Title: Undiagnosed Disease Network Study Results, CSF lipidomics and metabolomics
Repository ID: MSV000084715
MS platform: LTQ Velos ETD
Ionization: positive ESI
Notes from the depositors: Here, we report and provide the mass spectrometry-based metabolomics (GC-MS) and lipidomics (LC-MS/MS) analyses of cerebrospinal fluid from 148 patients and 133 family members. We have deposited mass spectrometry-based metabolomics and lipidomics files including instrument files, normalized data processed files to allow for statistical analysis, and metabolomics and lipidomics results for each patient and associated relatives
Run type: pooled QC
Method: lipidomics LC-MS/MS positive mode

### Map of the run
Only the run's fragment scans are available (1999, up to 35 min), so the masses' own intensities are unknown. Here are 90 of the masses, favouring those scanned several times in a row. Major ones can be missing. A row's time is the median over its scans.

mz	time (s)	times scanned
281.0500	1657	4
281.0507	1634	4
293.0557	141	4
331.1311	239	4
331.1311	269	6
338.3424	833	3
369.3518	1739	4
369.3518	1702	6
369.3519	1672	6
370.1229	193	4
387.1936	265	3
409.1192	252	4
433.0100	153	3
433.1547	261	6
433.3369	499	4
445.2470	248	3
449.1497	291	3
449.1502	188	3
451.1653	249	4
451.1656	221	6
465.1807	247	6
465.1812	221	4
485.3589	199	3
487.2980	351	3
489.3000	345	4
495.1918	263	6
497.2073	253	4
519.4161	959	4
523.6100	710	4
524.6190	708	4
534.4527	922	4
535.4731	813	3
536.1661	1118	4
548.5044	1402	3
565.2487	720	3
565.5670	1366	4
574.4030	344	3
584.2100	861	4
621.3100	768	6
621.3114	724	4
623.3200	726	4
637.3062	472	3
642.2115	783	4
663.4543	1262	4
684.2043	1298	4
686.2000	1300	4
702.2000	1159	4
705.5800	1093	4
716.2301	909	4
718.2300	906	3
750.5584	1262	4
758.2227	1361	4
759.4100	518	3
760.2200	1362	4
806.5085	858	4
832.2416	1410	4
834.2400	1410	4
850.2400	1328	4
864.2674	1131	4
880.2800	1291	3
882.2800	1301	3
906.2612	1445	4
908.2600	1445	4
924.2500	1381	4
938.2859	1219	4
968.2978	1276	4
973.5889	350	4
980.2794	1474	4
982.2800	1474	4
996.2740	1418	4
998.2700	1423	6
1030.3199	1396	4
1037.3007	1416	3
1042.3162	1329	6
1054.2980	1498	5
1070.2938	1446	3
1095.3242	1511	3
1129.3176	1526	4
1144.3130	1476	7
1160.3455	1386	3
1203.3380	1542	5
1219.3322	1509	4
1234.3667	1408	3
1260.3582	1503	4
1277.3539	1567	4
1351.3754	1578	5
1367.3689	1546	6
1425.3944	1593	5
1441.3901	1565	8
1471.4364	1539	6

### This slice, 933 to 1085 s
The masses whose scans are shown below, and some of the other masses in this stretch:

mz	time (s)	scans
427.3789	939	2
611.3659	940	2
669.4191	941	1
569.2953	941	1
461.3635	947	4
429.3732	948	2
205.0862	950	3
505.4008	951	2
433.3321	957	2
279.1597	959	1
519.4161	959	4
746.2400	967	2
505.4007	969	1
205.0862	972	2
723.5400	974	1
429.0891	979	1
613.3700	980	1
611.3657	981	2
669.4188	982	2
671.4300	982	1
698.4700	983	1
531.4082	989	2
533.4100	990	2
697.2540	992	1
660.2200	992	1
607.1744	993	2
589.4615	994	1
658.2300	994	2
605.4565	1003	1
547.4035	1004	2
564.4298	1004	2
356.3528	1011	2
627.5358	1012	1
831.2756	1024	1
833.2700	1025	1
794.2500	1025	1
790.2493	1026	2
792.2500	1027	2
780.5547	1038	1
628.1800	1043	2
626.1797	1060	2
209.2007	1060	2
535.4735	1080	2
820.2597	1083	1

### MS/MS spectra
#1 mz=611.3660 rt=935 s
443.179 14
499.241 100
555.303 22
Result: Ion formula probably C40H52O3P+. Confidence 0.66. Class: Benzene and substituted derivatives.
Assigned peaks: 555.303 = C36H44O3P+ (C4H8 lost); 499.241 = C32H36O3P+; 443.179 = C28H28O3P+
Chance of each structure for C40H51O3P [M+H]+: CC(C)(C)c1ccc(OP(Oc2ccc(-c3ccccc3)cc2)Oc2ccc(C(C)(C)C)cc2C(C)(C)C)c(C(C)(C)C)c1 (in silico) 0.10; something else 0.90

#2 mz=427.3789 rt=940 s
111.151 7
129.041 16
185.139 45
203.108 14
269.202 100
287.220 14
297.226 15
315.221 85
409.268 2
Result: Ion formula C26H51O4+; adduct and structure open. This scan alone may not settle the call. Some main peaks are unassigned, so the spectrum may be mixed.

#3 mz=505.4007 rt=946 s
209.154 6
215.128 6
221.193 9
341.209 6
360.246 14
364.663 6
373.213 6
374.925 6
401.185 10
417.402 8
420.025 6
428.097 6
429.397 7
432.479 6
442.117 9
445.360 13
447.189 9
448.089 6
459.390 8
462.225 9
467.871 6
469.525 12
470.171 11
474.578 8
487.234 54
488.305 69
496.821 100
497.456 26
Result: Ion formula probably C30H53N2O4+. This scan alone may not settle the call. Some main peaks are unassigned, so the spectrum may be mixed.

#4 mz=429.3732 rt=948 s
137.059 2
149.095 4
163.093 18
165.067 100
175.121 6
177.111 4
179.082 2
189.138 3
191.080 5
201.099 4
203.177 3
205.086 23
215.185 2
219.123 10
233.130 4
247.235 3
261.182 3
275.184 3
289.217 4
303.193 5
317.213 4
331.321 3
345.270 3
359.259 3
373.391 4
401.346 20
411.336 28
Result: Ion formula C29H49O2+; adduct and structure open. This scan alone may not settle the call. Some main peaks are unassigned, so the spectrum may be mixed.

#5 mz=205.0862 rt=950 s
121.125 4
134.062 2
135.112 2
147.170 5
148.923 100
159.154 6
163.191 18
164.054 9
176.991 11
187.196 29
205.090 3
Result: Ion formula C12H13O3+; adduct and structure open. This scan alone may not settle the call. Some main peaks are unassigned, so the spectrum may be mixed.

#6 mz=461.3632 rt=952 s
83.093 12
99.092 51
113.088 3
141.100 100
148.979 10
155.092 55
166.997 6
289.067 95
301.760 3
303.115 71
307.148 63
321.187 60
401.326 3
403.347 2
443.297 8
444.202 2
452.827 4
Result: Ion formula probably C29H49O4+. This scan alone may not settle the call. Some main peaks are unassigned, so the spectrum may be mixed.

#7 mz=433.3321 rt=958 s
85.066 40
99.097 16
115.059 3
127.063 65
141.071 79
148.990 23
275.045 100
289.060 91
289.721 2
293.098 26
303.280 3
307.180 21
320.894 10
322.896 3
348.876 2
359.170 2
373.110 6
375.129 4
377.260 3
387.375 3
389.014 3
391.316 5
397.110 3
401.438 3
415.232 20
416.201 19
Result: Ion formula probably C27H45O4+. This scan alone may not settle the call. Some main peaks are unassigned, so the spectrum may be mixed.

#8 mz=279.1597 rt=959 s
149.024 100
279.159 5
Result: Likely formula C16H22O4 ([M+H]+, ion C16H23O4+). Confidence 0.89. Class: Benzene and substituted derivatives. This scan alone may not settle the call.
Assigned peaks: 279.159 = precursor; 149.024 = C8H5O3+
Chance of each structure for C16H22O4 [M+H]+: Dibutyl phthalate, CCCCOC(=O)c1ccccc1C(=O)OCCCC 0.47; Diisobutyl phthalate, CC(C)COC(=O)c1ccccc1C(=O)OCC(C)C 0.07; Octyl hydrogen phthalate, CCCCCCCCOC(=O)c1ccccc1C(=O)O 0.05; something else 0.41

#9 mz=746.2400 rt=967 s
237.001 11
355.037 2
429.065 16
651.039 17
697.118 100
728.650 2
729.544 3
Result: Reads as siloxane background ion. This scan alone may not settle the call. Confidence 0.93.

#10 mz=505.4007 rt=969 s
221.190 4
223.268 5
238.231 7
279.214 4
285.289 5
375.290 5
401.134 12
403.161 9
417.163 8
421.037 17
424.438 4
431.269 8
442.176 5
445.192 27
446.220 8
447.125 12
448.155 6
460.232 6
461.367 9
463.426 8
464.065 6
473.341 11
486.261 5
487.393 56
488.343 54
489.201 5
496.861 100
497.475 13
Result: Ion formula probably C30H53N2O4+. This scan alone may not settle the call. Some main peaks are unassigned, so the spectrum may be mixed.

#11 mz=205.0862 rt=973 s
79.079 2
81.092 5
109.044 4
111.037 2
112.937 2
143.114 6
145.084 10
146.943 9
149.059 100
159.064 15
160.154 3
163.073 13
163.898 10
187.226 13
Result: Ion formula probably C12H13O3+. This scan alone may not settle the call.

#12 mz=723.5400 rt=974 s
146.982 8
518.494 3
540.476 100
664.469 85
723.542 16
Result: A weak lead: SM 34:2;O2, C39H77N2O6P, [M+Na]+. Confidence 0.55.
Assigned peaks: 723.542 = precursor; 664.469 = C36H68NNaO6P+ (C3H9N lost); 540.476 = C34H63NNaO2+; 146.982 = C2H5NaO4P+

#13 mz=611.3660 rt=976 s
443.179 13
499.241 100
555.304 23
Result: Ion formula probably C40H52O3P+. Confidence 0.66. Class: Benzene and substituted derivatives.
Assigned peaks: 555.304 = C36H44O3P+ (C4H8 lost); 499.241 = C32H36O3P+; 443.179 = C28H28O3P+
Chance of each structure for C40H51O3P [M+H]+: CC(C)(C)c1ccc(OP(Oc2ccc(-c3ccccc3)cc2)Oc2ccc(C(C)(C)C)cc2C(C)(C)C)c(C(C)(C)C)c1 (in silico) 0.10; something else 0.90

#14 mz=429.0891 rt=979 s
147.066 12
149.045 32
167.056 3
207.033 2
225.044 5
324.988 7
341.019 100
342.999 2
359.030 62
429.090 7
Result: Reads as siloxane background ion. Confidence 0.95.

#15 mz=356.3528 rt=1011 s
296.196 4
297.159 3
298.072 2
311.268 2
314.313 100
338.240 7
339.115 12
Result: Ion formula probably C22H46NO2+. Some main peaks are unassigned, so the spectrum may be mixed.

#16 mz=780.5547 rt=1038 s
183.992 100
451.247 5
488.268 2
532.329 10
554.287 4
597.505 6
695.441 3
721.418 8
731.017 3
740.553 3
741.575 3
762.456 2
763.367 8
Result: Ion formula probably C44H79NO8P+. Confidence 0.88. Class: Glycerophospholipids.
Assigned peaks: 597.505 = C43H65O+; 451.247 = C21H40O8P+; 183.992 = C7H5O4P+•

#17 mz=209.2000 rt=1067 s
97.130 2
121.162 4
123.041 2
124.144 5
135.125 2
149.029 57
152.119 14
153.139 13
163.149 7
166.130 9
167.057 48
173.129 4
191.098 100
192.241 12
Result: No confident formula. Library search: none.

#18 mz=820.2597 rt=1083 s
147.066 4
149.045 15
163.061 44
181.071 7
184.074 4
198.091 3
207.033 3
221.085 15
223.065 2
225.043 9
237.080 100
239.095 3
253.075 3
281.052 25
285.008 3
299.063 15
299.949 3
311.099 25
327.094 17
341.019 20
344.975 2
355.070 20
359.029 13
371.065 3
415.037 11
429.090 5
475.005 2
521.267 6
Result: Fragments with one fitting formula: 163.061 C6H11O5+, 149.045 C5H9O5+. Often a marker: 163.061 (hexose oxonium); isomers are possible. No confident formula. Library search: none.

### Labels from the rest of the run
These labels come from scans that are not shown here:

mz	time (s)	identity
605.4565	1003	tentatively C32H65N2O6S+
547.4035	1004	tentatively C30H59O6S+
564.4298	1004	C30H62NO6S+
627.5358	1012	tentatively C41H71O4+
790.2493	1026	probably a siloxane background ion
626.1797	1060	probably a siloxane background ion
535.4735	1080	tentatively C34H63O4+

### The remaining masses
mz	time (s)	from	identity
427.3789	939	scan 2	probably C26H51O4+ (the spectrum may be mixed)
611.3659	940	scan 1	tentatively C40H52O3P+
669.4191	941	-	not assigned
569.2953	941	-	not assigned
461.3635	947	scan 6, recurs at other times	tentatively C29H49O4+ (the spectrum may be mixed) (perhaps background, or a peak's tail)
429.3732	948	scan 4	probably C29H49O2+ (the spectrum may be mixed)
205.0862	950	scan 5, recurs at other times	probably C12H13O3+ (the spectrum may be mixed) (perhaps background, or a peak's tail)
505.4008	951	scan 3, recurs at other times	tentatively C30H53N2O4+ (the spectrum may be mixed) (perhaps background, or a peak's tail)
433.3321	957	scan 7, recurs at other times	tentatively C27H45O4+ (the spectrum may be mixed) (perhaps background, or a peak's tail)
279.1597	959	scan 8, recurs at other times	probably C16H22O4 [M+H]+ (perhaps background, or a peak's tail)
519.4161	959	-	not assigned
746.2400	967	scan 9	probably a siloxane background ion
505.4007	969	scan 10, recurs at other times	tentatively C30H53N2O4+ (the spectrum may be mixed) (perhaps background, or a peak's tail)
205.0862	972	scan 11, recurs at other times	tentatively C12H13O3+ (perhaps background, or a peak's tail)
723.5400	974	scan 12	tentatively SM 34:2;O2, C39H77N2O6P [M+Na]+
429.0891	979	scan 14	probably a siloxane background ion
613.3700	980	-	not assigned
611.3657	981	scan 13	tentatively C40H52O3P+
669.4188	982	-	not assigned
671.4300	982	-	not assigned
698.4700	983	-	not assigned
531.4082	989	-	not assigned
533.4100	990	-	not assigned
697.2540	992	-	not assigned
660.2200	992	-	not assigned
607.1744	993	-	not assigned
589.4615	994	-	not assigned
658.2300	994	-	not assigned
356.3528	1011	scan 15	tentatively C22H46NO2+ (the spectrum may be mixed)
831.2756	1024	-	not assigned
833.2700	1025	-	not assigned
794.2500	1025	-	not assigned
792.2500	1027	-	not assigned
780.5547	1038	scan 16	tentatively C44H79NO8P+
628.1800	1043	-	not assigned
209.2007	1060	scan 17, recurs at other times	not assigned (perhaps background, or a peak's tail)
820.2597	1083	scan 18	not assigned